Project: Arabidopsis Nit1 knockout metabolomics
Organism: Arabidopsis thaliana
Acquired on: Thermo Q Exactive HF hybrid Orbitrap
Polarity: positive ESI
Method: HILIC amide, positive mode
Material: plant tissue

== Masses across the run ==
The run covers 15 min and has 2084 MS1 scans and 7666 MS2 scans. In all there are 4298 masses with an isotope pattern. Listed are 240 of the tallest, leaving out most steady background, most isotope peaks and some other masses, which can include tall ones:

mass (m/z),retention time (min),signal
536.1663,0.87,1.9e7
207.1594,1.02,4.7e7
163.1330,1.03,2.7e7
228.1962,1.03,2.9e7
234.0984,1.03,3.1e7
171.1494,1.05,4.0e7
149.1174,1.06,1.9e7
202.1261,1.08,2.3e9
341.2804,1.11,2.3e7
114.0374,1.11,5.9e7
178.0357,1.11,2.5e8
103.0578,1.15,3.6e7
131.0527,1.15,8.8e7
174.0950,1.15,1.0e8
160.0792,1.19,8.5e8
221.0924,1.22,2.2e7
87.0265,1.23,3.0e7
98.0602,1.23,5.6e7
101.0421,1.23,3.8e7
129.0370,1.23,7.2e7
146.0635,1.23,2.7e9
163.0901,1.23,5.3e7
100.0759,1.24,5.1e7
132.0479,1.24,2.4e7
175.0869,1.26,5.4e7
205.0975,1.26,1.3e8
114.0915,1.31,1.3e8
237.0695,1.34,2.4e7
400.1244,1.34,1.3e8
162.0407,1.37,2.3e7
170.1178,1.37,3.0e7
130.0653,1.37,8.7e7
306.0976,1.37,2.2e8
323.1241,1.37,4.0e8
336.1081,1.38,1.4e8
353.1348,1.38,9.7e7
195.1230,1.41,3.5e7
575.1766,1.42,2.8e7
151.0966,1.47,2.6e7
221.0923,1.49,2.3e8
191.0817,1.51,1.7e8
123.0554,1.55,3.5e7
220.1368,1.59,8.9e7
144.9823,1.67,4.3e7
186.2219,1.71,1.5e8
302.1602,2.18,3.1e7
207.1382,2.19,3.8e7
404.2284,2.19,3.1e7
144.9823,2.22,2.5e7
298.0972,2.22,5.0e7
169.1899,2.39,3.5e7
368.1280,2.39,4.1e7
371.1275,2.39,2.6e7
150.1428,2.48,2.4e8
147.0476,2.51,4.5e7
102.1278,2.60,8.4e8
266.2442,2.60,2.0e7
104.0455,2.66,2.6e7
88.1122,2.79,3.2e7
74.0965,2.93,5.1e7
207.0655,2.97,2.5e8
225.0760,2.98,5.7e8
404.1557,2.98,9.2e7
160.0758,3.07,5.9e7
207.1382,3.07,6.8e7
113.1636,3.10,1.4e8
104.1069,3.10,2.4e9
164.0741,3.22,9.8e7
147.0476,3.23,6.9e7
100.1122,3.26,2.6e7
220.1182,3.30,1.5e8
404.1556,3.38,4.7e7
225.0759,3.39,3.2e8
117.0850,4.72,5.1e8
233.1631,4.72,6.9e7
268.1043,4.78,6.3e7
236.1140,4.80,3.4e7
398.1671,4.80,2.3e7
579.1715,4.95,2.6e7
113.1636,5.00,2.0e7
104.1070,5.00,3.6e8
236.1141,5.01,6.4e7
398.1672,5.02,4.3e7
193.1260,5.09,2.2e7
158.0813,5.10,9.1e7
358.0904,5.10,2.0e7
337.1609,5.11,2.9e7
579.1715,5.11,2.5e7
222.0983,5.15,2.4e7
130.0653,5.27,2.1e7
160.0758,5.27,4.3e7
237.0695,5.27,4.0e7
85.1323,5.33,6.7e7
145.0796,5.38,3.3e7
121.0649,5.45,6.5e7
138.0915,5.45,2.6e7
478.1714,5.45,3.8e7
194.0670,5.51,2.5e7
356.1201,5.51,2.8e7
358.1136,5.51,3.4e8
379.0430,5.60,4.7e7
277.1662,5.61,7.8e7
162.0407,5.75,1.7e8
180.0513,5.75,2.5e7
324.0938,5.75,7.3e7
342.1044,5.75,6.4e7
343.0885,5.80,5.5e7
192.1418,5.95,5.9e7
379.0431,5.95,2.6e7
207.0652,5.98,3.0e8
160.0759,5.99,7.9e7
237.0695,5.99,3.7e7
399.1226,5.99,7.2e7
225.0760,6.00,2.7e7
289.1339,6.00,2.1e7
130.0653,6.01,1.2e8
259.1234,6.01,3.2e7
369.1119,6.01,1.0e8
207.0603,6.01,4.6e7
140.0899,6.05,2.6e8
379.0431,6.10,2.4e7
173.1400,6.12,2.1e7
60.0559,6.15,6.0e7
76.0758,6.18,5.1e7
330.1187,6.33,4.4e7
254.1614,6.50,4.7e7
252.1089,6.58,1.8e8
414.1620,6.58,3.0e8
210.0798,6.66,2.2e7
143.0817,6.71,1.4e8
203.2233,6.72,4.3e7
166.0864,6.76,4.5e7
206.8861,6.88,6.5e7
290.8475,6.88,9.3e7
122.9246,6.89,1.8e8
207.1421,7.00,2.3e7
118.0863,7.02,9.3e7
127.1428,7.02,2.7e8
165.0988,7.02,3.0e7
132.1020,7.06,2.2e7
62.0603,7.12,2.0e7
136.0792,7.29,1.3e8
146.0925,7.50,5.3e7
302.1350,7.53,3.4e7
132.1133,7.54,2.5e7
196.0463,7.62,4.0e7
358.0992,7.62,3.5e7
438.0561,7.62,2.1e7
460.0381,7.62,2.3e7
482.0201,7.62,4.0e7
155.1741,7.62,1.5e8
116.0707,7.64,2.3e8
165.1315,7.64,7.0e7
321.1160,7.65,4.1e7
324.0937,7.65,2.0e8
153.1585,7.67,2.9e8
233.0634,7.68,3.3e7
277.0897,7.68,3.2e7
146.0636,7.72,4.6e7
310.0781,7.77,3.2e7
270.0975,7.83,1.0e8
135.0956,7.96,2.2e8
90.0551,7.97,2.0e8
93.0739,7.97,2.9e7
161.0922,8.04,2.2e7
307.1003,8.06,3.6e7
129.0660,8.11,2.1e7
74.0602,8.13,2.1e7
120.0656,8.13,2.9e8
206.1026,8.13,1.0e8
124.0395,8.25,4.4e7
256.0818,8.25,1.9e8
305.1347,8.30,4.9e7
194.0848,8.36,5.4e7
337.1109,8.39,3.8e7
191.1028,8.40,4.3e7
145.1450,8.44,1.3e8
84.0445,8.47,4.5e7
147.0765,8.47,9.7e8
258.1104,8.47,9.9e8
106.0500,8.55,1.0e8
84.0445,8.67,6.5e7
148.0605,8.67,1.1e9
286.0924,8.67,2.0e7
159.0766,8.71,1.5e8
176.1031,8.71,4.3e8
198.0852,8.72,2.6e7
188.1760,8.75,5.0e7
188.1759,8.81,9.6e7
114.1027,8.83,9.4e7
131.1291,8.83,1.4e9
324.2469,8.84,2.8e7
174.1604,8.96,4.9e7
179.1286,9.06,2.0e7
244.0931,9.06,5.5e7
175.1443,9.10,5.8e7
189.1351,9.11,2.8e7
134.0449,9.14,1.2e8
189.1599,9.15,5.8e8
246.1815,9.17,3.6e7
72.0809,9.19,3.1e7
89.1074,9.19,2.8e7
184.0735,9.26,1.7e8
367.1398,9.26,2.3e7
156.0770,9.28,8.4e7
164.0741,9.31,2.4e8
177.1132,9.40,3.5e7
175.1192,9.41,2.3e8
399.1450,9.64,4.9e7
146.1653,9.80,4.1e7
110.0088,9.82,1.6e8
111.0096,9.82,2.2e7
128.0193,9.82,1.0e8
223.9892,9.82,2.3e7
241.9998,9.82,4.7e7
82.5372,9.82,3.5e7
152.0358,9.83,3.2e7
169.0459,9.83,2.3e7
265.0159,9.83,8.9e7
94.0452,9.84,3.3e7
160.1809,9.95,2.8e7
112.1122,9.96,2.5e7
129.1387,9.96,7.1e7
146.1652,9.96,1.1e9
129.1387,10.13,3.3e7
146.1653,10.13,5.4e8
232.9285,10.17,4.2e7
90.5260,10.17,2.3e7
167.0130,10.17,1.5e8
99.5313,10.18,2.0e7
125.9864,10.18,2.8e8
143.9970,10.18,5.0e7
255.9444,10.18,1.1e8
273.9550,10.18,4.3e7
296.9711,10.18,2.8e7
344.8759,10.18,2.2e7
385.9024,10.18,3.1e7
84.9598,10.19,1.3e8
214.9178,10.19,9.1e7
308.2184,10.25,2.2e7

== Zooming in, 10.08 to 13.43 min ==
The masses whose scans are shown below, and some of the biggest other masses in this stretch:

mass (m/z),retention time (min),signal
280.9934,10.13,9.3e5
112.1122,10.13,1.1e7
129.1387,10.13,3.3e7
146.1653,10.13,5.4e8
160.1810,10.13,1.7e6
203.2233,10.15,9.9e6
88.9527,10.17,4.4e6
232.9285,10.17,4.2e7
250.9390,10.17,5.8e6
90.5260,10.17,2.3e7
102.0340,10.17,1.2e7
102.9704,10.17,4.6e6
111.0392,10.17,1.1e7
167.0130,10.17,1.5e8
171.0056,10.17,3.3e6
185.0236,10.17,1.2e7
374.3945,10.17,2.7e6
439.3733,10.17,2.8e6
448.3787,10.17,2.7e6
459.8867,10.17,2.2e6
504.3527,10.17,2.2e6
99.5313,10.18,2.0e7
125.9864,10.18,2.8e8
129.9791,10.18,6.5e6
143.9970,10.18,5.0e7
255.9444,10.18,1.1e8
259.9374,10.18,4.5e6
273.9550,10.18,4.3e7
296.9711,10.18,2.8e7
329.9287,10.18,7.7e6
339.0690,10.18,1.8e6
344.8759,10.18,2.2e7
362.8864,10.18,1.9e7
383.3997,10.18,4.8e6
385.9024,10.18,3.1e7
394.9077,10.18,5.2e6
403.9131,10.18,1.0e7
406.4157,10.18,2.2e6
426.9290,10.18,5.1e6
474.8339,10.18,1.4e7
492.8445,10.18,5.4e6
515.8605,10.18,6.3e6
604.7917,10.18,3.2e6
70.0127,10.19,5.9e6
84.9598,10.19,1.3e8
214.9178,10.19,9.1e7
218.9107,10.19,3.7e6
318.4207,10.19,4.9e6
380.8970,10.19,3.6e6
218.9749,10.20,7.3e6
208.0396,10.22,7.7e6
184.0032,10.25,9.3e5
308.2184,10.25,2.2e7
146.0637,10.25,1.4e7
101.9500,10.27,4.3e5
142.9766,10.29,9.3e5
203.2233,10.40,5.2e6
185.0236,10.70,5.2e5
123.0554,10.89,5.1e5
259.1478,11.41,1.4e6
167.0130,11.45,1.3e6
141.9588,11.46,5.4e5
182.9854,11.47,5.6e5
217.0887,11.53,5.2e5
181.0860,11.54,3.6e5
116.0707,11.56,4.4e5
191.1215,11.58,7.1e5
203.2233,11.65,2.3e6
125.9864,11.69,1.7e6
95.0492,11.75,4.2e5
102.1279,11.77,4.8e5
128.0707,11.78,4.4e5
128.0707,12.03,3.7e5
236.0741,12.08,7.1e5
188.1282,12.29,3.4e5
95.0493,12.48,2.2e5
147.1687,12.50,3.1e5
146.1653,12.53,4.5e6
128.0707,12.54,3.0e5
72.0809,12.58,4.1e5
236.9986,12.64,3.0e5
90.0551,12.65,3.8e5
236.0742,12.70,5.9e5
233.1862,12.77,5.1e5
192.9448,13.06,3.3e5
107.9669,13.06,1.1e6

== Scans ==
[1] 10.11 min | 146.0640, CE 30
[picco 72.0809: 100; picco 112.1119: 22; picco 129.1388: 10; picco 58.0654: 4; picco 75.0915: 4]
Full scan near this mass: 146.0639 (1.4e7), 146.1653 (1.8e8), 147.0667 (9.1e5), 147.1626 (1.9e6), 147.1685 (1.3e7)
Ion C6H12NOS+, likely [M+H]+ of C6H11NOS; structure open.
Ranked candidates for C6H11NOS [M+H]+:
  2-propan-2-yl-1,3-thiazolidin-4-one, CC(C)C1NC(=O)CS1 0.12
  6,6-dimethylthiomorpholin-3-one, CC1(C)CNC(=O)CS1 0.05
  2-propyl-1,3-thiazolidin-4-one, CCCC1NC(=O)CS1 0.04
  none of these 0.79

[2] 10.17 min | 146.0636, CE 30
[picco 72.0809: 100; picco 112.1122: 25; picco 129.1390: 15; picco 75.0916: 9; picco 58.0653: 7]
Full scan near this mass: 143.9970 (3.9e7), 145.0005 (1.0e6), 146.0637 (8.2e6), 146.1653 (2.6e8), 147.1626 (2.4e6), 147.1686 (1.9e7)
Ion C6H12NOS+, likely [M+H]+ of C6H11NOS; structure open.
Ranked candidates for C6H11NOS [M+H]+:
  2-propan-2-yl-1,3-thiazolidin-4-one, CC(C)C1NC(=O)CS1 0.12
  6,6-dimethylthiomorpholin-3-one, CC1(C)CNC(=O)CS1 0.05
  2-propyl-1,3-thiazolidin-4-one, CCCC1NC(=O)CS1 0.04
  none of these 0.79

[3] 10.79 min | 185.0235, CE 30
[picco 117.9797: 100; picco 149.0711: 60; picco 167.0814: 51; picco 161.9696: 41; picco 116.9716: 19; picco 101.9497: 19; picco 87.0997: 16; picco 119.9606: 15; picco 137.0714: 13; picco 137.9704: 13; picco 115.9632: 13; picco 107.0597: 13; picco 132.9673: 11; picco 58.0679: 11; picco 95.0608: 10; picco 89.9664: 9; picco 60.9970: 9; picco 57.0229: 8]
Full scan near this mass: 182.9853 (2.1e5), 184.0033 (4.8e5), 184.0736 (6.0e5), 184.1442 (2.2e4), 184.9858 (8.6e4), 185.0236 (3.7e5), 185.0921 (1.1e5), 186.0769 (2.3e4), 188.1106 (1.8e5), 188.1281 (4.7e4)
Reads as inorganic or metal-containing ion.

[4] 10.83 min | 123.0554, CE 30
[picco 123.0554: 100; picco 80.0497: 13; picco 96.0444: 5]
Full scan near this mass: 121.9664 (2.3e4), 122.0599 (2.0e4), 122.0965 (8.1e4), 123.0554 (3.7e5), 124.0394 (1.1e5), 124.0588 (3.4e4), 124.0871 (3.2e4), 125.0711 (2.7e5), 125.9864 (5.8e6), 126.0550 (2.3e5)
[M+H]+ of C6H6N2O: Nicotinamide, NC(=O)c1cccnc1. Likely class: Pyridines and derivatives.
Ranked candidates for C6H6N2O [M+H]+:
  Nicotinamide, NC(=O)c1cccnc1 0.93
  Isonicotinamide, NC(=O)c1ccncc1 0.04
  none of these 0.03

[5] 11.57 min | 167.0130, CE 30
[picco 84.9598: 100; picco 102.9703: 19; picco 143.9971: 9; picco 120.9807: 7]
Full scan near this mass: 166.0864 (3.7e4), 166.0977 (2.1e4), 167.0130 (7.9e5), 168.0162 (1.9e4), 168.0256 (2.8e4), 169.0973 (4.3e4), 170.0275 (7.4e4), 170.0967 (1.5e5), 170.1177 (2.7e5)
Reads as inorganic or metal-containing ion.

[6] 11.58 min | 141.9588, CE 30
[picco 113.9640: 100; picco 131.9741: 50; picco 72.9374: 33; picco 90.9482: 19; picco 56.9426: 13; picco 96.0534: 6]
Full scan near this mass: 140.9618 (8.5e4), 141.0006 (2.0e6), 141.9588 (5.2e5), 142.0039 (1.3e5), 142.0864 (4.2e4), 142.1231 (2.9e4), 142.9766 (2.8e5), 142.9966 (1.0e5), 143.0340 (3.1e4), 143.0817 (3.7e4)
Reads as inorganic or metal-containing ion.

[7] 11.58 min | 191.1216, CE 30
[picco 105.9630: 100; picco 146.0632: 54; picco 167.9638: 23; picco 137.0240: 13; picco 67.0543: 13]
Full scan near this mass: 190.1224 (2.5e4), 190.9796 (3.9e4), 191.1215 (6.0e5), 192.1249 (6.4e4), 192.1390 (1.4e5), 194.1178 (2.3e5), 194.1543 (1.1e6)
Reads as inorganic or metal-containing ion. A better scan would help confirm this.

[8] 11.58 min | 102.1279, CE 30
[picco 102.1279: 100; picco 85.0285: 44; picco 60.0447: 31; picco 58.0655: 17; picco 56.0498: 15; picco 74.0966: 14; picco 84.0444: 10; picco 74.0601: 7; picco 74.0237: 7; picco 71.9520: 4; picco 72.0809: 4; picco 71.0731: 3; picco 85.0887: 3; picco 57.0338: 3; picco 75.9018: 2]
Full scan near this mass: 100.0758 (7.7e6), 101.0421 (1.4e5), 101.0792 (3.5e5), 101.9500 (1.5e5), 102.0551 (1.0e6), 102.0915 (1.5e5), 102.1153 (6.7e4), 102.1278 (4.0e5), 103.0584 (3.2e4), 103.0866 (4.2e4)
Losses from the precursor: C2H4 to 74.0966. Ion formula C6H16N+; adduct and structure open. The spectrum may be mixed.

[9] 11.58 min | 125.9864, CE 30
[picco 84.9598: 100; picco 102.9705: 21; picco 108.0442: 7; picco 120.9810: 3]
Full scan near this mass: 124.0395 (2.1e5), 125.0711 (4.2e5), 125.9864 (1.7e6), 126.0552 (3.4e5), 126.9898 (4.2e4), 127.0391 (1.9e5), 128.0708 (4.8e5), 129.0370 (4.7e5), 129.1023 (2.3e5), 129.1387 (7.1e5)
Likely calcium adduct ion: CaC3H4NO2+.

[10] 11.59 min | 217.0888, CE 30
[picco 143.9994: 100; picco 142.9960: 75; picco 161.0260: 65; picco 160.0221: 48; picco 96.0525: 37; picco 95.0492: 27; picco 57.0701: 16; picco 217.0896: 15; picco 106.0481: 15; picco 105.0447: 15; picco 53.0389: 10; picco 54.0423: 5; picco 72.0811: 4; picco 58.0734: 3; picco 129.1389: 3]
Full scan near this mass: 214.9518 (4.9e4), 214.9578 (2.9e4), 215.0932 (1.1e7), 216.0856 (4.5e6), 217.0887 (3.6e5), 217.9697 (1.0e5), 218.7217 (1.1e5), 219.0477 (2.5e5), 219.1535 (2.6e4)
Likely magnesium adduct ion: MgC4H16N3O4Na+.

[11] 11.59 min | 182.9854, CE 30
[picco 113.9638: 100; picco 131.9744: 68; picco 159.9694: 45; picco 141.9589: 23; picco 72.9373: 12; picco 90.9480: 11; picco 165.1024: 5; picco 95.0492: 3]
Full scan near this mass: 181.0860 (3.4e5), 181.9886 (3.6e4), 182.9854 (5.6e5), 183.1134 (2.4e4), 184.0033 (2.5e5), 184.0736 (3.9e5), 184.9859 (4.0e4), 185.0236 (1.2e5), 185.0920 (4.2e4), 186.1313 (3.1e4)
Reads as inorganic or metal-containing ion.

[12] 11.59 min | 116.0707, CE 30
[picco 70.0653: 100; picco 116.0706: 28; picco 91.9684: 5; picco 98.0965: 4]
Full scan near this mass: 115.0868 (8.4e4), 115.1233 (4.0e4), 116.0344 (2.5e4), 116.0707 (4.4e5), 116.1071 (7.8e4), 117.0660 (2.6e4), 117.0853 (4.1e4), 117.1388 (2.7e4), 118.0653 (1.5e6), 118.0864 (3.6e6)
Losses from the precursor: CH2O2 to 70.0653. Ion C5H10NO2+, likely [M+H]+ of C5H9NO2; structure open. Likely class: Carboxylic acids and derivatives.
Ranked candidates for C5H9NO2 [M+H]+:
  Proline, O=C(O)C1CCCN1 0.36
  none of these 0.64

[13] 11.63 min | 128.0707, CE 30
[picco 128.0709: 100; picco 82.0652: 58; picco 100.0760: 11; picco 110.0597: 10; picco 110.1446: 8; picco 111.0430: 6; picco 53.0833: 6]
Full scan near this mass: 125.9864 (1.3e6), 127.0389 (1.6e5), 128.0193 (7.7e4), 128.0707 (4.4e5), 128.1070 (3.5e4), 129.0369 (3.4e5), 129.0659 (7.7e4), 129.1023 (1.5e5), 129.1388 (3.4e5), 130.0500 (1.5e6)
Ion formula C6H10NO2+; adduct and structure open.

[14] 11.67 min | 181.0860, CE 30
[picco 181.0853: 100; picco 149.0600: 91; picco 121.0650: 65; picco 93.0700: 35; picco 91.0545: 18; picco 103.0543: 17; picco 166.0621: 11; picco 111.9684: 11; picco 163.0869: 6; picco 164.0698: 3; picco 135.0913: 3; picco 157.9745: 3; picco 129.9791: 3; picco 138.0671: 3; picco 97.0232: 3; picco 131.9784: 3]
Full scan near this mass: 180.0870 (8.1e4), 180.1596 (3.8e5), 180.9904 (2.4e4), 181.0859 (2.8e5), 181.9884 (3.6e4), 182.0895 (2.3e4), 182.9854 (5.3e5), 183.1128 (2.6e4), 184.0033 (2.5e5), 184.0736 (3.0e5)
Ion formula C10H13O3+; adduct and structure open.
Ranked candidates for C10H14O4 [M+H-H2O]+:
  1-(4-hydroxy-3,5-dimethoxyphenyl)ethanol, COc1cc(C(C)O)cc(OC)c1O 0.18
  4-(2-hydroxyethyl)-2,6-dimethoxyphenol, COc1cc(CCO)cc(OC)c1O 0.04
  none of these 0.78

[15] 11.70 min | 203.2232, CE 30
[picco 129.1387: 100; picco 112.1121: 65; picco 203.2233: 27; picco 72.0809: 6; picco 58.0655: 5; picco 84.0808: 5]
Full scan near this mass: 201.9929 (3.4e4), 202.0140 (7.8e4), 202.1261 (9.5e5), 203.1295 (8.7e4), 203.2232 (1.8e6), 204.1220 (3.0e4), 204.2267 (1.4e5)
Spermine, C10H26N4, [M+H]+, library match (level 2). SMILES C(CCCNCCCN)NCCCN. Belongs to Organic nitrogen compounds > Organonitrogen compounds.

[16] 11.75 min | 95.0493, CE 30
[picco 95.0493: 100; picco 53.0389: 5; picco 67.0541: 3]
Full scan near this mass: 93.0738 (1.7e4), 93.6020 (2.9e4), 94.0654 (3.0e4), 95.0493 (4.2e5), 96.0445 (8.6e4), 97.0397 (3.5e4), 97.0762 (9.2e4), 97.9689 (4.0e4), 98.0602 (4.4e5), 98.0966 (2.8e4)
Ion formula C6H7O+; adduct and structure open. May be an in-source fragment.

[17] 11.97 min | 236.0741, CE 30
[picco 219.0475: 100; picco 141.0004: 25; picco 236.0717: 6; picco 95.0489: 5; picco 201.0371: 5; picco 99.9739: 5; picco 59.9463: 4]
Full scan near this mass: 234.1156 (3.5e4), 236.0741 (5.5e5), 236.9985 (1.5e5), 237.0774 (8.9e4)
[M+NH4]+ of C12H10O2S: Diphenylsulfone, O=S(=O)(c1ccccc1)c1ccccc1. Likely class: Benzene and substituted derivatives.
Ranked candidates for C12H10O2S [M+NH4]+:
  Diphenylsulfone, O=S(=O)(c1ccccc1)c1ccccc1 0.95
  none of these 0.05

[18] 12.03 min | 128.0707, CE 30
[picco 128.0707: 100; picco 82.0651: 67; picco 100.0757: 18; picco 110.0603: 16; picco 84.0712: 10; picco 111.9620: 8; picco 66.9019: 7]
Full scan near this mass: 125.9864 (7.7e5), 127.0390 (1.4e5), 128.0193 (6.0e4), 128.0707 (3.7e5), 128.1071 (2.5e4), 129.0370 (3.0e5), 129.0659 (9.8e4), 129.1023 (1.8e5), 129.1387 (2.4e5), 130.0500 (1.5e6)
Ion formula C6H10NO2+; adduct and structure open.

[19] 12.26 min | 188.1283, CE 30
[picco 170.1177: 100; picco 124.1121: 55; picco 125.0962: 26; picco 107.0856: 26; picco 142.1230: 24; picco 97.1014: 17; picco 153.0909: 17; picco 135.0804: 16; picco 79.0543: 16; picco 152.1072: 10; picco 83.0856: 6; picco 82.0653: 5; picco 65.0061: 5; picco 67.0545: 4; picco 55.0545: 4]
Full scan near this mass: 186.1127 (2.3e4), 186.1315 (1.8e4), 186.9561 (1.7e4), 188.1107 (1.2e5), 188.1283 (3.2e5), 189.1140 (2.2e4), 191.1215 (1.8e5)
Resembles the [M+H]+ spectrum of Azelaic acid (O=C(O)CCCCCCCC(=O)O, m/z 189.1121); the precursor differs by +HN -O. (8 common, 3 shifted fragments) That gives C9H17NO3 ([M+H]+). The link is tentative.

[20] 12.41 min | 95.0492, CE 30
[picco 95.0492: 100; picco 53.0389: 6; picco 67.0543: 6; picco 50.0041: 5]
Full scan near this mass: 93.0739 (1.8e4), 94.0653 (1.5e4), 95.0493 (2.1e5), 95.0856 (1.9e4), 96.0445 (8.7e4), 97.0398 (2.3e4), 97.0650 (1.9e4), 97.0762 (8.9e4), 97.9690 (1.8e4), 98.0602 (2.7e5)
Ion formula C6H7O+; adduct and structure open. May be an in-source fragment.

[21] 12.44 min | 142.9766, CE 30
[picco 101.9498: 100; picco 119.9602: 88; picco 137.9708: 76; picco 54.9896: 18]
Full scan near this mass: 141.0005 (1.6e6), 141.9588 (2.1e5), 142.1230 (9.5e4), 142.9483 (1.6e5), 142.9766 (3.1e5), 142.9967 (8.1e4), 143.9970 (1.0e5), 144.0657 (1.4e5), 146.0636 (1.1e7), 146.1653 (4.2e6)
Reads as inorganic or metal-containing ion. The spectrum may be mixed.

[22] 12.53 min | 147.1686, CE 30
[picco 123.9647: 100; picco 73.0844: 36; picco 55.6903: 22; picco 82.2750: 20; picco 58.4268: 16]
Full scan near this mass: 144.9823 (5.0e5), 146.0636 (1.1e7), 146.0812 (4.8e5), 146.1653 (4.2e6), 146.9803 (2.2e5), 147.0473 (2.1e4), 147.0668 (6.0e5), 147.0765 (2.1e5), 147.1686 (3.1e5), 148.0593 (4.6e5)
Ion formula C7H20N3+; adduct and structure open. The selected precursor is its M+1 isotope peak. The spectrum may be mixed.

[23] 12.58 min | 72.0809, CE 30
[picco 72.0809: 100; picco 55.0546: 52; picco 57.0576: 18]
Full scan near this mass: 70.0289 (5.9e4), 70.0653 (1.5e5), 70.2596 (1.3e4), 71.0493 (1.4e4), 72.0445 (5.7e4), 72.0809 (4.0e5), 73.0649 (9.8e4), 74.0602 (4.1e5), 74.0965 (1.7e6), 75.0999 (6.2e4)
Losses from the precursor: NH3 to 55.0546. Ion formula C4H10N+; adduct and structure open. May be an in-source fragment.

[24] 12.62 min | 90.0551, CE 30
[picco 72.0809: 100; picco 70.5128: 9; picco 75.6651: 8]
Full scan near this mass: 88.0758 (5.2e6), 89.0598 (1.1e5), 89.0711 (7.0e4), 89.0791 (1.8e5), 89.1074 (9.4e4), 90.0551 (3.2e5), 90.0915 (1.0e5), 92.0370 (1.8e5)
Ion formula C3H8NO2+; adduct and structure open. A better scan would help confirm this. Much of the strong signal is not assigned to this ion.

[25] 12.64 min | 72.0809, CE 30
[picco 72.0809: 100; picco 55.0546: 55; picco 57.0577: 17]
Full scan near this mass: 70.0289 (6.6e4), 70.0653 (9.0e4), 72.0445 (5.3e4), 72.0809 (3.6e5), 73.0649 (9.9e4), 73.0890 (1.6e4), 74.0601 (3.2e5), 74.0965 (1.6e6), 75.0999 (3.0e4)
Losses from the precursor: NH3 to 55.0546. Ion formula C4H10N+; adduct and structure open. May be an in-source fragment.

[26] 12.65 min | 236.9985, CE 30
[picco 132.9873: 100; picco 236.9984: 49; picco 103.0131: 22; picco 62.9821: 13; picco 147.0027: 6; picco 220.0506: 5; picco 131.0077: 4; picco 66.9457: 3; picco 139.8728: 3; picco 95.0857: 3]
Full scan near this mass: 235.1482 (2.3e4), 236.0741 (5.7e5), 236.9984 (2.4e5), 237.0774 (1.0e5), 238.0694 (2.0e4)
Reads as inorganic or metal-containing ion.

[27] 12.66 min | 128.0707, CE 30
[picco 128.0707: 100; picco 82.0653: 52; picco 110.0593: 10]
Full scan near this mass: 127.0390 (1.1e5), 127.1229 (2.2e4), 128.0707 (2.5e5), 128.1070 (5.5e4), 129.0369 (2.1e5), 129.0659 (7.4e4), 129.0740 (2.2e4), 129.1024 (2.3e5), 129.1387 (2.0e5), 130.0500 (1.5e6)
Losses from the precursor: H2O to 110.0593, CH2O2 to 82.0653. Ion formula C6H10NO2+; adduct and structure open. A better scan would help confirm this.

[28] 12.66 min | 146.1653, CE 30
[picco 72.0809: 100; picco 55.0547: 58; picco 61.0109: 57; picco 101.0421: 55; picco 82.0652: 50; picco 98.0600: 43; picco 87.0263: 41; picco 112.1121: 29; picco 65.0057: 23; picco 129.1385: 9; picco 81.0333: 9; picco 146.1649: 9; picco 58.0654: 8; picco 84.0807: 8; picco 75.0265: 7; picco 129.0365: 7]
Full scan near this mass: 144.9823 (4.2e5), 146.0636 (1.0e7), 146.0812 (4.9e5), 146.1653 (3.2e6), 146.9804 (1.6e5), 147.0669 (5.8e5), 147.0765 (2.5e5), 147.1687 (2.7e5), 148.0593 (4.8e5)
[M+H]+ of C7H19N3; best candidate, uncertain: spermidine, NCCCCNCCCN. Much of the strong signal is not assigned to this ion. The spectrum may be mixed.

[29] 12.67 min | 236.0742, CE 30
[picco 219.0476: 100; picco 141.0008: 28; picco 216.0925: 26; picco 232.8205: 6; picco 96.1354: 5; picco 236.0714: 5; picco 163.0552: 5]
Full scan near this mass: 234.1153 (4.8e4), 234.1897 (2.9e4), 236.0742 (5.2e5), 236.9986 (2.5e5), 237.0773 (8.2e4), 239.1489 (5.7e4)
Losses from the precursor: NH3 to 219.0476. Best ion formula, uncertain: C12H14NO2S+.

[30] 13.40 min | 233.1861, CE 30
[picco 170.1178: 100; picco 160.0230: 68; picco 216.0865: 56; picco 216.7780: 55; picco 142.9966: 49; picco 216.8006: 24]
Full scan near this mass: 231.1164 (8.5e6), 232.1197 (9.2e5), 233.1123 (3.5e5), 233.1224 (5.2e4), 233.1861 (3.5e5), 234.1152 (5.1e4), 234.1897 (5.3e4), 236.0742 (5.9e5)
Best ion formula, uncertain: C11H25N2O3+. Much of the strong signal is not assigned to this ion. The spectrum may be mixed.

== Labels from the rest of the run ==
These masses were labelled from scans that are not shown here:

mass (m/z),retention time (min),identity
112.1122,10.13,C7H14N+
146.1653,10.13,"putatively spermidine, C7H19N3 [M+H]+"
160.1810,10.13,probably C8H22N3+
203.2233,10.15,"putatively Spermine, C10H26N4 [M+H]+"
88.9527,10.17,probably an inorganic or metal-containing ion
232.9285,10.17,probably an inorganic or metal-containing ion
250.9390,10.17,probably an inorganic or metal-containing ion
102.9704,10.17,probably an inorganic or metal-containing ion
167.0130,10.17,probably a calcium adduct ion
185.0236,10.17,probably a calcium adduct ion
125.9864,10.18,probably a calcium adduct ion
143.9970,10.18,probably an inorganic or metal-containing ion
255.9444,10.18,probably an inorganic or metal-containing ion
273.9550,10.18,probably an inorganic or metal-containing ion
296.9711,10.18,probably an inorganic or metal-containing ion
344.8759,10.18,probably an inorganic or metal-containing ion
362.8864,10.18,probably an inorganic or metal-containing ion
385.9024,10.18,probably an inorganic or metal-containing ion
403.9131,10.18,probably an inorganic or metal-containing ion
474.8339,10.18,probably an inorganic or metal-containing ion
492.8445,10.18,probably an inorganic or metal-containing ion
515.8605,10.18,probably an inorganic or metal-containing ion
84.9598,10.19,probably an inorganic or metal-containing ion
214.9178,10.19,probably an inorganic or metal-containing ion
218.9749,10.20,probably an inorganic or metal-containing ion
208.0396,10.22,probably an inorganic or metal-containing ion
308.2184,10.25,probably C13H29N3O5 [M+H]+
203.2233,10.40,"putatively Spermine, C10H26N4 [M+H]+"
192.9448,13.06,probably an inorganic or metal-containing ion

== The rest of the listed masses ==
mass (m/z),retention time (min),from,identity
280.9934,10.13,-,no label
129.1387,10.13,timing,probably [M+H-NH3]+ of the molecule that gives 146.1653 (putatively spermidine)
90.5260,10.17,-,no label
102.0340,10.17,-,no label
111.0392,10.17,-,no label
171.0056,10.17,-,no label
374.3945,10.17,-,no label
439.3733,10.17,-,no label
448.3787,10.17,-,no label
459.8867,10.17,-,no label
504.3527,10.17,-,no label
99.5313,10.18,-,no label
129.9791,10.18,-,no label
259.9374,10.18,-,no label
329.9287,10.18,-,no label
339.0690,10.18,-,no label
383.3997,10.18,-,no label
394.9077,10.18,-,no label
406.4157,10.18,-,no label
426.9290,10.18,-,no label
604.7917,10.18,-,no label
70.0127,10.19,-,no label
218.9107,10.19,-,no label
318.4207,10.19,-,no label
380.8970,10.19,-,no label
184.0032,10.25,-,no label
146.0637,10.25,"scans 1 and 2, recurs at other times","probably C6H11NOS [M+H]+ (perhaps background, or a peak's tail)"
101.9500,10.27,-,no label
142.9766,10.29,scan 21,probably an inorganic or metal-containing ion
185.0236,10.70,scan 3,probably an inorganic or metal-containing ion
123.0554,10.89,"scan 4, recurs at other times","Nicotinamide, C6H6N2O [M+H]+ (perhaps background, or a peak's tail)"
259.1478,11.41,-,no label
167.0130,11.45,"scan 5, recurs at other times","probably an inorganic or metal-containing ion (perhaps background, or a peak's tail)"
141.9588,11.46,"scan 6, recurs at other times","probably an inorganic or metal-containing ion (perhaps background, or a peak's tail)"
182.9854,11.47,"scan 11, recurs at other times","probably an inorganic or metal-containing ion (perhaps background, or a peak's tail)"
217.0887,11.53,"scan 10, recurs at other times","probably a magnesium adduct ion (perhaps background, or a peak's tail)"
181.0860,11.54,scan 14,C10H13O3+
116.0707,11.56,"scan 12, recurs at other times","probably C5H9NO2 [M+H]+ (perhaps background, or a peak's tail)"
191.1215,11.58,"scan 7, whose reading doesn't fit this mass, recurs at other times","no label (perhaps background, or a peak's tail)"
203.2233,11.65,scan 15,"putatively Spermine, C10H26N4 [M+H]+"
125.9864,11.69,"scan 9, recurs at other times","probably a calcium adduct ion (perhaps background, or a peak's tail)"
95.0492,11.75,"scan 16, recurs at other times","C6H7O+ (perhaps background, or a peak's tail)"
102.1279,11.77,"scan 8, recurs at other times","probably C6H16N+ (the spectrum may be mixed) (perhaps background, or a peak's tail)"
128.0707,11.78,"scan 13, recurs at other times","C6H10NO2+ (perhaps background, or a peak's tail)"
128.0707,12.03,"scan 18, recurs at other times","C6H10NO2+ (perhaps background, or a peak's tail)"
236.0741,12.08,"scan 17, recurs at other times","Diphenylsulfone, C12H10O2S [M+NH4]+, usually a lab contaminant (perhaps background, or a peak's tail)"
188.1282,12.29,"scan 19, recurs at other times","probably C9H17NO3 [M+H]+ (perhaps background, or a peak's tail)"
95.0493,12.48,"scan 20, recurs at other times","C6H7O+ (perhaps background, or a peak's tail)"
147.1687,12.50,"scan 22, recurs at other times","perhaps an isotope peak of C7H20N3+ (perhaps background, or a peak's tail)"
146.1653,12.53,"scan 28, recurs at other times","tentatively spermidine, C7H19N3 [M+H]+ (the spectrum may be mixed) (perhaps background, or a peak's tail)"
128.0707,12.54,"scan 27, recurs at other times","probably C6H10NO2+ (perhaps background, or a peak's tail)"
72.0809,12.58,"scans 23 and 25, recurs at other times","C4H10N+ (perhaps background, or a peak's tail)"
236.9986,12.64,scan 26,probably an inorganic or metal-containing ion
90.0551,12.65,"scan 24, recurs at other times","probably C3H8NO2+ (the spectrum may be mixed) (perhaps background, or a peak's tail)"
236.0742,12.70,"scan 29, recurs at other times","tentatively C12H14NO2S+ (perhaps background, or a peak's tail)"
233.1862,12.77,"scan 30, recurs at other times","tentatively C11H25N2O3+ (the spectrum may be mixed) (perhaps background, or a peak's tail)"
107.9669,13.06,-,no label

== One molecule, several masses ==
- At 10.13 min, 2 masses probably come from one molecule, putatively spermidine (C7H19N3): 146.1653 [M+H]+ and 129.1387 [M+H-NH3]+.